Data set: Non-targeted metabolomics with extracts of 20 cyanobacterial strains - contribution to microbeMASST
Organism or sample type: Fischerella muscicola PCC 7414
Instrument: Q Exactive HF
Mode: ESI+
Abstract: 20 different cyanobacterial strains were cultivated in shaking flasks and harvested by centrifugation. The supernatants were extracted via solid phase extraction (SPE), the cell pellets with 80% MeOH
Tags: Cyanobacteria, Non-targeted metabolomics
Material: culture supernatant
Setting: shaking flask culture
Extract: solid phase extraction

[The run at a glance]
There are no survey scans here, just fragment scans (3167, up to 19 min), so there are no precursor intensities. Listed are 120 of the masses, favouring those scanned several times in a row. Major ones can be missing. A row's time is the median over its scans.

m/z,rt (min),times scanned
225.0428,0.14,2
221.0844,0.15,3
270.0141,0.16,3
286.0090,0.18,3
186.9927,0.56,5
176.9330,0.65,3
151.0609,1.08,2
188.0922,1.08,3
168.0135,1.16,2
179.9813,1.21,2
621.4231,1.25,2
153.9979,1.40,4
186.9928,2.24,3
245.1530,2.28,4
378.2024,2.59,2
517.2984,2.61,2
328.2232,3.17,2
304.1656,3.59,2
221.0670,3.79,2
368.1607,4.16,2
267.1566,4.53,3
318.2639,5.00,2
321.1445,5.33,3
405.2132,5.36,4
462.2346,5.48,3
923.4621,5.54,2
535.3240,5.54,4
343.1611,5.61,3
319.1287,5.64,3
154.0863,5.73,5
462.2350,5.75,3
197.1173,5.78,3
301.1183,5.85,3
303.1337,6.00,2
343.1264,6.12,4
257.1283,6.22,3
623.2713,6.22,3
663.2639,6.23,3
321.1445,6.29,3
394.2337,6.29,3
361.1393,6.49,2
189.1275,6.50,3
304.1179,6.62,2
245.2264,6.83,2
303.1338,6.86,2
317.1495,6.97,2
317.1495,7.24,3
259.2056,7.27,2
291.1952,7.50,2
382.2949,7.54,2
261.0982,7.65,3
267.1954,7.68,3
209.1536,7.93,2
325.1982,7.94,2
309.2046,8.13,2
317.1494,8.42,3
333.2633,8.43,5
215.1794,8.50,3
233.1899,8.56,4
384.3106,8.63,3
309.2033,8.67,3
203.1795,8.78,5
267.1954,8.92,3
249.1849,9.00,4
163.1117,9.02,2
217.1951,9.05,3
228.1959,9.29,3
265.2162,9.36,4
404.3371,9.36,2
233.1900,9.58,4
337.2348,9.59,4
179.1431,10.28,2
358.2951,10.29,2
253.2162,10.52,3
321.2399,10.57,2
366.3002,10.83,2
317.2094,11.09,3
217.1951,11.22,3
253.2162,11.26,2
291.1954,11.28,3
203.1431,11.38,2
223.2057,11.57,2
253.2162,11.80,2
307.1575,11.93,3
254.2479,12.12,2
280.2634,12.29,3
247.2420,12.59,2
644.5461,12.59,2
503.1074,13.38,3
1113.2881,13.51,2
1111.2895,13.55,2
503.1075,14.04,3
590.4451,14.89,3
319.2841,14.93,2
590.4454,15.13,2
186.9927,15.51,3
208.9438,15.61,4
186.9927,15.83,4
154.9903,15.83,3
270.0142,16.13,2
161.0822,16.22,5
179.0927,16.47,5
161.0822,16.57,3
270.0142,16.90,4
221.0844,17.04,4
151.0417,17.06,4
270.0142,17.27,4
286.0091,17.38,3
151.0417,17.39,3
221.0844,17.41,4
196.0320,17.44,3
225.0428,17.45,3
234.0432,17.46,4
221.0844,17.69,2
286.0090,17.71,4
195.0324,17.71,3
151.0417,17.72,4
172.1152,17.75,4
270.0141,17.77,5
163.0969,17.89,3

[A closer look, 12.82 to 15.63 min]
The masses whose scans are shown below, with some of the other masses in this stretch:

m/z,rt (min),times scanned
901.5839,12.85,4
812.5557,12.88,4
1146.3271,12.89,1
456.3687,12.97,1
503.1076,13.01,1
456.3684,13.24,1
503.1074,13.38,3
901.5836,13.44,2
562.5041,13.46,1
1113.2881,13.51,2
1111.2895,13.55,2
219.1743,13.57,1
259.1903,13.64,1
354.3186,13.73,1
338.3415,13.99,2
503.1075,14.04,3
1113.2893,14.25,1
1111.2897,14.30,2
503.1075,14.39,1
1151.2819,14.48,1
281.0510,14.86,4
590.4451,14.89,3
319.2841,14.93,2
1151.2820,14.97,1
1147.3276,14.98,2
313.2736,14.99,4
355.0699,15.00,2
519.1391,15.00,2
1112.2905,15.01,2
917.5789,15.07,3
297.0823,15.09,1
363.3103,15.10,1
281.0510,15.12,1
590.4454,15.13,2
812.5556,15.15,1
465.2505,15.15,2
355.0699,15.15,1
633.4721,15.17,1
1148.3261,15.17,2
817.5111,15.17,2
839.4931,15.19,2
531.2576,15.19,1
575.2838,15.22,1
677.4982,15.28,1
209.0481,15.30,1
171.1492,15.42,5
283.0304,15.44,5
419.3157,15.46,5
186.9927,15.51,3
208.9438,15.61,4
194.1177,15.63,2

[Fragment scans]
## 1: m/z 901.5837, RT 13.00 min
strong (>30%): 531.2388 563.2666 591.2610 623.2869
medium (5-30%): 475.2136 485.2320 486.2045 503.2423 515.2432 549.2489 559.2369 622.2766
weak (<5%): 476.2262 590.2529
Likely formula C56H76N4O6 ([M+H]+, ion C56H77N4O6+). Confidence 0.94. Class: Tetrapyrroles and derivatives.
Fragment ions: m/z 623.2869 C36H39N4O6+; m/z 591.2610 C35H35N4O5+; m/z 563.2666 C34H35N4O4+; m/z 531.2388 C30H33N3O6+•; m/z 503.2423 C29H33N3O5+•; m/z 486.2045 C28H28N3O5+; m/z 485.2320 C29H31N3O4+•

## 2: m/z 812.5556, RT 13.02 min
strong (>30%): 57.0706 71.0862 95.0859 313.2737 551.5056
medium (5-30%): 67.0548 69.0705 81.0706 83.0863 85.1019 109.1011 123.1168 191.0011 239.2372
sulfoquinovosyldiacylglycerol; SQDG 16:0_16:0; C41H78O12S; [M+NH4]+.
Fragment ions: m/z 551.5056 C35H67O4+; m/z 313.2737 C19H37O3+; m/z 239.2372 C16H31O+; m/z 191.0011 C6H7O5S+; m/z 123.1168 C9H15+; m/z 109.1011 C8H13+; m/z 95.0859 C7H11+; m/z 85.1019 C6H13+; m/z 83.0863 C6H11+; m/z 81.0706 C6H9+; m/z 71.0862 C5H11+; m/z 69.0705 C5H9+; m/z 67.0548 C5H7+; m/z 57.0706 C4H9+

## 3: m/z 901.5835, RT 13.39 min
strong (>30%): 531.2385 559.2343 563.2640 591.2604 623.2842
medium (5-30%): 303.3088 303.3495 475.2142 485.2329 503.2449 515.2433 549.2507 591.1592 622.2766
Likely formula C56H76N4O6 ([M+H]+, ion C56H77N4O6+). Confidence 0.93. Class: Tetrapyrroles and derivatives.
Fragment ions: m/z 591.2604 C35H35N4O5+; m/z 559.2343 C34H31N4O4+; m/z 549.2507 C33H33N4O4+; m/z 531.2385 C30H33N3O6+•; m/z 515.2433 C32H35O6+; m/z 485.2329 C31H33O5+

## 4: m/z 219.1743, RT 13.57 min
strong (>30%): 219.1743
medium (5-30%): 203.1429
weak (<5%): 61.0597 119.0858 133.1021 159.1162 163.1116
The ion is C15H23O+. Confidence 1.00.
Fragment ions: m/z 219.1743 precursor; m/z 203.1429 C14H19O+; m/z 163.1116 C11H15O+; m/z 133.1021 C10H13+; m/z 119.0858 C9H11+

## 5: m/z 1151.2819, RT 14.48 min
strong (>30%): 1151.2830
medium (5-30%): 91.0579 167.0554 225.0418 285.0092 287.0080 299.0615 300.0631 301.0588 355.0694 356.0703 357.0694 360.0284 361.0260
Not annotated.

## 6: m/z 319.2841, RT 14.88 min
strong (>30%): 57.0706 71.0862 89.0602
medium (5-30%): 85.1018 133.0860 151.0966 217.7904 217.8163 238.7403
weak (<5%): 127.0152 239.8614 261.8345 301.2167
Likely formula C18H38O4 ([M+H]+, ion C18H39O4+). Confidence 0.97. Class: Organooxygen compounds.
Fragment ions: m/z 151.0966 C6H15O4+; m/z 85.1018 C6H13+; m/z 71.0862 C5H11+; m/z 57.0706 C4H9+

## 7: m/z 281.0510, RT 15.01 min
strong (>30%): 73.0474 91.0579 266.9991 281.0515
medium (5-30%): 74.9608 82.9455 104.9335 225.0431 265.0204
Reads as siloxane background ion. Confidence 0.95.

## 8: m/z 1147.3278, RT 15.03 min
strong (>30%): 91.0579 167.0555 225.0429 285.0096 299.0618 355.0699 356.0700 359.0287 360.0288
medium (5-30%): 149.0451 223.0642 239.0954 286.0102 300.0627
Reads as siloxane background ion. Confidence 0.95.

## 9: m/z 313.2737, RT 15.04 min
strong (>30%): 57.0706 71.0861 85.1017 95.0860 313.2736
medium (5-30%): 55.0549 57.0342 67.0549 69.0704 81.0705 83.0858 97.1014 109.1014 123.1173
Likely the lipid MG 16:0 (C19H38O4, [M+H-H2O]+). Confidence 0.84.
Fragment ions: m/z 313.2736 precursor; m/z 123.1173 C9H15+; m/z 109.1014 C8H13+; m/z 97.1014 C7H13+; m/z 95.0860 C7H11+; m/z 85.1017 C6H13+; m/z 83.0858 C6H11+; m/z 81.0705 C6H9+; m/z 71.0861 C5H11+; m/z 69.0704 C5H9+; m/z 67.0549 C5H7+; m/z 57.0706 C4H9+; m/z 57.0342 C3H5O+; m/z 55.0549 C4H7+

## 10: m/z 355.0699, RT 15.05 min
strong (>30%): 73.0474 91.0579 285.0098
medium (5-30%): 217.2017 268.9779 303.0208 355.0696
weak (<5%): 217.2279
Reads as siloxane background ion. Confidence 0.95.

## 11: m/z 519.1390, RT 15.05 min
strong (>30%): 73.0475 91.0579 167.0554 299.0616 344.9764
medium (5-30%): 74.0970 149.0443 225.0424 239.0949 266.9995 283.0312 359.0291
Reads as siloxane background ion. Confidence 0.95.

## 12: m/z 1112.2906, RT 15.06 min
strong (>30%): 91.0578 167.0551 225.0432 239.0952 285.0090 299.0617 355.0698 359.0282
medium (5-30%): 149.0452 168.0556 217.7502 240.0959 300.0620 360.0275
Reads as siloxane background ion. Confidence 0.95.

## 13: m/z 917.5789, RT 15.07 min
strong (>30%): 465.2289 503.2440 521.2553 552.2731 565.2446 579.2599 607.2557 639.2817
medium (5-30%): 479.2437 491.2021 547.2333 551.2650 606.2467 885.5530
Best ion formula, uncertain: C56H77N4O7+. Confidence 0.54.
Fragment ions: m/z 885.5530 C55H73N4O6+; m/z 639.2817 C36H39N4O7+; m/z 607.2557 C35H35N4O6+; m/z 565.2446 C33H33N4O5+; m/z 552.2731 C30H38N3O7+; m/z 551.2650 C30H37N3O7+•; m/z 547.2333 C30H33N3O7+•; m/z 503.2440 C31H35O6+; m/z 491.2021 C36H27O2+; m/z 479.2437 C29H35O6+
Candidates for C56H76N4O7 [M+H]+, with the chance of each: 27% C=Cc1c(C)c2cc3nc(c4c5nc(cc6[nH]c(cc1[nH]2)c(C)c6CC)C(C)=C5C(=O)OC4(OC)C(=O)OC)C(CCC(=O)OCC=C(C)CCCC(C)CCCC(C)CCCC(C)C)C3C; 4% C=Cc1c2[nH]c(c1C)C=C1N=C(C(=C(O)C(=O)OC)C3=NC(=CC4=NC(=C2)C(C)=C4CC)C(C)=C3C(=O)OC)C(CCC(=O)OCC=C(C)CCCC(C)CCCC(C)CCCC(C)C)C1C; 69% something else

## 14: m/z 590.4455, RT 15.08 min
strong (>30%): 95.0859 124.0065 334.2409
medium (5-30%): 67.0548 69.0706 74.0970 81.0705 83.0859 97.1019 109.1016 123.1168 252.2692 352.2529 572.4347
Likely formula C32H63NO6S ([M+H]+, ion C32H64NO6S+). Confidence 0.90. Class: Fatty Acyls.
Fragment ions: m/z 572.4347 C32H62NO5S+; m/z 352.2529 C17H38NO4S+; m/z 252.2692 C17H34N+; m/z 124.0065 C2H6NO3S+; m/z 123.1168 C9H15+; m/z 109.1016 C8H13+; m/z 97.1019 C7H13+; m/z 95.0859 C7H11+; m/z 83.0859 C6H11+; m/z 81.0705 C6H9+; m/z 74.0970 C4H12N+; m/z 69.0706 C5H9+; m/z 67.0548 C5H7+

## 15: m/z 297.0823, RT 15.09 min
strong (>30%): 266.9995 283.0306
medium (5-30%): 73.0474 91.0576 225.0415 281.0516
Probably not a sample metabolite as such: iron adduct ion, FeC10H25O4S+. Confidence 0.68.

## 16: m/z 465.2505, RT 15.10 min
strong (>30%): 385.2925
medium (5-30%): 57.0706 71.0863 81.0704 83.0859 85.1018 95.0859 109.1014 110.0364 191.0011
Small ions: 109.1014 C8H13+, 95.0859 C7H11+, 85.1018 C6H13+, 83.0859 C6H11+, 81.0704 C6H9+. Ranked ion formulas (unconfirmed): C20H44NaO6P2+ 0.12.

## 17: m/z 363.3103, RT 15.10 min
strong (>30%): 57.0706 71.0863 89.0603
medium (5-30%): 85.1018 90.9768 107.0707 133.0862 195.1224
Likely 3,6,9,12-Tetraoxatetracosan-1-ol, CCCCCCCCCCCCOCCOCCOCCOCCO or a close isomer (C20H42O5, [M+H]+). Confidence 0.90. Class: Organooxygen compounds.
Fragment ions: m/z 195.1224 C8H19O5+; m/z 107.0707 C4H11O3+; m/z 85.1018 C6H13+; m/z 71.0863 C5H11+; m/z 57.0706 C4H9+

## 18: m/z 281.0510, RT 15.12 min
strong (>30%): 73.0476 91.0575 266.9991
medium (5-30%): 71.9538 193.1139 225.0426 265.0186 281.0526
Reads as siloxane background ion. Confidence 0.95.

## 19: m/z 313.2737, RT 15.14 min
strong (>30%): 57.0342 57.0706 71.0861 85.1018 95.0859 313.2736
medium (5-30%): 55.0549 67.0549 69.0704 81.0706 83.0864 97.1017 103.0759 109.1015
Likely the lipid MG 16:0 (C19H38O4, [M+H-H2O]+). Confidence 0.84.
Fragment ions: m/z 313.2736 precursor; m/z 109.1015 C8H13+; m/z 103.0759 C5H11O2+; m/z 97.1017 C7H13+; m/z 95.0859 C7H11+; m/z 85.1018 C6H13+; m/z 83.0864 C6H11+; m/z 81.0706 C6H9+; m/z 71.0861 C5H11+; m/z 69.0704 C5H9+; m/z 67.0549 C5H7+; m/z 57.0706 C4H9+; m/z 57.0342 C3H5O+; m/z 55.0549 C4H7+

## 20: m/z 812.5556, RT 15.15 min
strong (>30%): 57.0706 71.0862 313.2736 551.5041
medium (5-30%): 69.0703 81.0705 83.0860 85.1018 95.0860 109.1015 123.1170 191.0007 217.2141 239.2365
sulfoquinovosyldiacylglycerol; SQDG 16:0_16:0; C41H78O12S; [M+NH4]+.
Fragment ions: m/z 551.5041 C35H67O4+; m/z 191.0007 C6H7O5S+; m/z 123.1170 C9H15+; m/z 109.1015 C8H13+; m/z 95.0860 C7H11+; m/z 85.1018 C6H13+; m/z 83.0860 C6H11+; m/z 81.0705 C6H9+; m/z 71.0862 C5H11+; m/z 69.0703 C5H9+; m/z 57.0706 C4H9+

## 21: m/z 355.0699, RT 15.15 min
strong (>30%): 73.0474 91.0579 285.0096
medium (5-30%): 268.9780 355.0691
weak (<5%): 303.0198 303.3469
Reads as siloxane background ion. Confidence 0.95.

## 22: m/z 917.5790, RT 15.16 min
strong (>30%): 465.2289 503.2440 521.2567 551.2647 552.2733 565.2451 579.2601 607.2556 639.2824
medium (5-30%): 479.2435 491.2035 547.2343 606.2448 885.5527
Best ion formula, uncertain: C56H77N4O7+. Confidence 0.54.
Fragment ions: m/z 885.5527 C55H73N4O6+; m/z 639.2824 C36H39N4O7+; m/z 607.2556 C35H35N4O6+; m/z 579.2601 C34H35N4O5+; m/z 565.2451 C33H33N4O5+; m/z 552.2733 C30H38N3O7+; m/z 551.2647 C30H37N3O7+•; m/z 547.2343 C33H31N4O4+; m/z 521.2567 C32H33N4O3+; m/z 503.2440 C31H35O6+; m/z 479.2435 C29H35O6+
Candidates for C56H76N4O7 [M+H]+, with the chance of each: 27% C=Cc1c(C)c2cc3nc(c4c5nc(cc6[nH]c(cc1[nH]2)c(C)c6CC)C(C)=C5C(=O)OC4(OC)C(=O)OC)C(CCC(=O)OCC=C(C)CCCC(C)CCCC(C)CCCC(C)C)C3C; 4% C=Cc1c2[nH]c(c1C)C=C1N=C(C(=C(O)C(=O)OC)C3=NC(=CC4=NC(=C2)C(C)=C4CC)C(C)=C3C(=O)OC)C(CCC(=O)OCC=C(C)CCCC(C)CCCC(C)CCCC(C)C)C1C; 69% something else

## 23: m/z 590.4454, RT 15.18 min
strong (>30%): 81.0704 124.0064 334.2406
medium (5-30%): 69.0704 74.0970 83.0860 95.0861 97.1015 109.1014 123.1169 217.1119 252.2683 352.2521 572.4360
Likely formula C32H63NO6S ([M+H]+, ion C32H64NO6S+). Confidence 0.90. Class: Fatty Acyls.
Fragment ions: m/z 572.4360 C32H62NO5S+; m/z 352.2521 C17H38NO4S+; m/z 252.2683 C17H34N+; m/z 124.0064 C2H6NO3S+; m/z 123.1169 C9H15+; m/z 109.1014 C8H13+; m/z 97.1015 C7H13+; m/z 95.0861 C7H11+; m/z 83.0860 C6H11+; m/z 81.0704 C6H9+; m/z 74.0970 C4H12N+; m/z 69.0704 C5H9+

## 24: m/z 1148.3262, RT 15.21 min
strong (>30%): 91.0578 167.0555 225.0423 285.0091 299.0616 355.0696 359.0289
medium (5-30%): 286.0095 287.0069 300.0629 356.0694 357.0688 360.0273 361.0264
Reads as siloxane background ion. Confidence 0.95.

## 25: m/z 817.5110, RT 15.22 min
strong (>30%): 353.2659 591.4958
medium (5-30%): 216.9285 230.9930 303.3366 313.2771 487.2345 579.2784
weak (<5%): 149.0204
Likely the lipid SQDG 32:0 (C41H78O12S, [M+Na]+). Another ion of the same compound would help confirm this. Confidence 0.77.
Fragment ions: m/z 487.2345 C22H40NaO8S+; m/z 149.0204 C6H6NaO3+

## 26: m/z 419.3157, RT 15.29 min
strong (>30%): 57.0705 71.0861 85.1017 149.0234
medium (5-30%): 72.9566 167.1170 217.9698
Ranked ion formulas (unconfirmed): C26H43O4+ 0.78. The first would be C26H42O4 as [M+H]+. If C26H43O4+: assigned ions: 149.0234 C8H5O3+, 85.1017 C6H13+, 71.0861 C5H11+, 57.0705 C4H9+. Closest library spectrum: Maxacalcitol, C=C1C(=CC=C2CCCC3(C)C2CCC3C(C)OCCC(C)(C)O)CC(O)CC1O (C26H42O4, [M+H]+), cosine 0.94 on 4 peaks; too weak to name it.

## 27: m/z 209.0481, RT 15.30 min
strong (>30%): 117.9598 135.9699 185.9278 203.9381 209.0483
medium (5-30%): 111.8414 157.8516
Reads as inorganic or metal-containing ion. A better scan would help confirm this. Confidence 0.78.

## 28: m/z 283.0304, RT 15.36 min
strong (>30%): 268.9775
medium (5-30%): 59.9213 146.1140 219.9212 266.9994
Reads as inorganic or metal-containing ion. Confidence 0.65.

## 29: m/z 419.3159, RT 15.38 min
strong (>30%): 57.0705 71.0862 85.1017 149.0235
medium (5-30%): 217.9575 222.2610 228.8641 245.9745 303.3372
Ranked ion formulas (unconfirmed): C26H43O4+ 0.82. The first would be C26H42O4 as [M+H]+. If C26H43O4+: peaks explained: 149.0235 C8H5O3+, 85.1017 C6H13+, 71.0862 C5H11+, 57.0705 C4H9+. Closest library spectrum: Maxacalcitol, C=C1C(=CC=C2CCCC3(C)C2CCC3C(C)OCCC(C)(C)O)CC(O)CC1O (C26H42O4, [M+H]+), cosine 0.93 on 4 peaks; too weak to name it.

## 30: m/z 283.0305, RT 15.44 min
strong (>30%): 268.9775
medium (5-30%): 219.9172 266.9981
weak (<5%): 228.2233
Reads as inorganic or metal-containing ion. Confidence 0.65.

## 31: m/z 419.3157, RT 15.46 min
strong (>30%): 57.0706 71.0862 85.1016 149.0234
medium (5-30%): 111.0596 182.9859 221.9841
Small ions: 149.0234 C8H5O3+, 85.1016 C6H13+, 71.0862 C5H11+.

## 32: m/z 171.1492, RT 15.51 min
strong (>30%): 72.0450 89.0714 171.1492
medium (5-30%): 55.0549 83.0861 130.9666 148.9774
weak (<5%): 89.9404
Likely formula C9H18N2O ([M+H]+, ion C9H19N2O+). Confidence 0.90.
Fragment ions: m/z 171.1492 precursor; m/z 89.0714 C3H9N2O+; m/z 83.0861 C6H11+; m/z 72.0450 C3H6NO+; m/z 55.0549 C4H7+
Candidates for C9H18N2O [M+H]+, with the chance of each: 28% 3-Cyclohexyl-1,1-dimethylurea, CN(C)C(=O)NC1CCCCC1; 72% something else

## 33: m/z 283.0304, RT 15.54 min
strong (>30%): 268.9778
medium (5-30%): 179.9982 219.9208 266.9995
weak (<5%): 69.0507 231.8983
Reads as inorganic or metal-containing ion. Confidence 0.65.

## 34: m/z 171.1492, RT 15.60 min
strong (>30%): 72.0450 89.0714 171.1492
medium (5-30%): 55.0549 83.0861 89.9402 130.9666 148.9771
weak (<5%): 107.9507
Likely formula C9H18N2O ([M+H]+, ion C9H19N2O+). Confidence 0.89.
Fragment ions: m/z 171.1492 precursor; m/z 89.0714 C3H9N2O+; m/z 83.0861 C6H11+; m/z 72.0450 C3H6NO+; m/z 55.0549 C4H7+
Candidates for C9H18N2O [M+H]+, with the chance of each: 28% 3-Cyclohexyl-1,1-dimethylurea, CN(C)C(=O)NC1CCCCC1; 72% something else

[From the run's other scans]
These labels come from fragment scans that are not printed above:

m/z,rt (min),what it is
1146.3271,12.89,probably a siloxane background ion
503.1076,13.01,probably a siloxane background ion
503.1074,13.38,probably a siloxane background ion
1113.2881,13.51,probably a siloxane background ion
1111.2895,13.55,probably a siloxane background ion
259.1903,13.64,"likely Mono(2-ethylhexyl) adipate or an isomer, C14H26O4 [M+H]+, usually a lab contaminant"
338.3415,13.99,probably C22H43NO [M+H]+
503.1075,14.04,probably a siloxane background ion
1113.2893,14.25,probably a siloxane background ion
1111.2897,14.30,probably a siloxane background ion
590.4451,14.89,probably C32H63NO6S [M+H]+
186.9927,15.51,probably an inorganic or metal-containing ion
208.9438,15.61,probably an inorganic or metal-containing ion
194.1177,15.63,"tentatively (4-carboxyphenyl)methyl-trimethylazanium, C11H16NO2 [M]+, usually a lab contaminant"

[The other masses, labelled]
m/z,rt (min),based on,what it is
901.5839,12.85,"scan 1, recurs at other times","probably C56H76N4O6 [M+H]+ (perhaps background, or a peak's tail)"
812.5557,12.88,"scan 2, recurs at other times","SQDG 16:0_16:0, C41H78O12S [M+NH4]+ (perhaps background, or a peak's tail)"
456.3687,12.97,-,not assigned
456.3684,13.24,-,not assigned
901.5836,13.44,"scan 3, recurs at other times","probably C56H76N4O6 [M+H]+ (perhaps background, or a peak's tail)"
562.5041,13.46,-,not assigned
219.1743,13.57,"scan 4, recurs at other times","C15H23O+ (perhaps background, or a peak's tail)"
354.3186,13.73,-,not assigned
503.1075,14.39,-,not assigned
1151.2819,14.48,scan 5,not assigned
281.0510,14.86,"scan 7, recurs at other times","probably a siloxane background ion (perhaps background, or a peak's tail)"
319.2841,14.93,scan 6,probably C18H38O4 [M+H]+
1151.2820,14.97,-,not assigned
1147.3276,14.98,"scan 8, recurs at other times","probably a siloxane background ion (perhaps background, or a peak's tail)"
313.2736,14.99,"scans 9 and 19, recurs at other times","likely MG 16:0, C19H38O4 [M+H-H2O]+ (perhaps background, or a peak's tail)"
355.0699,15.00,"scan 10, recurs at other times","probably a siloxane background ion (perhaps background, or a peak's tail)"
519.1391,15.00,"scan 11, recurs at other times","probably a siloxane background ion (perhaps background, or a peak's tail)"
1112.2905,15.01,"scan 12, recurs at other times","probably a siloxane background ion (perhaps background, or a peak's tail)"
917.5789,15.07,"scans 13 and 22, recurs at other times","tentatively C56H77N4O7+ (perhaps background, or a peak's tail)"
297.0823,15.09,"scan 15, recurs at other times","probably an iron adduct ion (perhaps background, or a peak's tail)"
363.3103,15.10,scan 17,"likely 3,6,9,12-Tetraoxatetracosan-1-ol or an isomer, C20H42O5 [M+H]+, usually a lab contaminant"
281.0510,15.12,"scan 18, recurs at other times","probably a siloxane background ion (perhaps background, or a peak's tail)"
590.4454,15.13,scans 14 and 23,probably C32H63NO6S [M+H]+
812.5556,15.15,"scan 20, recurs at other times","SQDG 16:0_16:0, C41H78O12S [M+NH4]+ (perhaps background, or a peak's tail)"
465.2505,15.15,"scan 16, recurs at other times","not assigned (perhaps background, or a peak's tail)"
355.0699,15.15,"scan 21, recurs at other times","probably a siloxane background ion (perhaps background, or a peak's tail)"
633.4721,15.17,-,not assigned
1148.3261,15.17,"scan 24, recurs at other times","probably a siloxane background ion (perhaps background, or a peak's tail)"
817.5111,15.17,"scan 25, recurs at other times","likely SQDG 32:0, C41H78O12S [M+Na]+ (perhaps background, or a peak's tail)"
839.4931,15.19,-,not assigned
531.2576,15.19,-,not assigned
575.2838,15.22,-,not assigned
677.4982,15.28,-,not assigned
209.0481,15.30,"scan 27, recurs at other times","probably an inorganic or metal-containing ion (perhaps background, or a peak's tail)"
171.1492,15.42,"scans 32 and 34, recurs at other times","probably C9H18N2O [M+H]+ (perhaps background, or a peak's tail)"
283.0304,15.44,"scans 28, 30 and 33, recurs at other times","probably an inorganic or metal-containing ion (perhaps background, or a peak's tail)"
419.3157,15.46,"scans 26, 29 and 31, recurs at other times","not assigned (perhaps background, or a peak's tail)"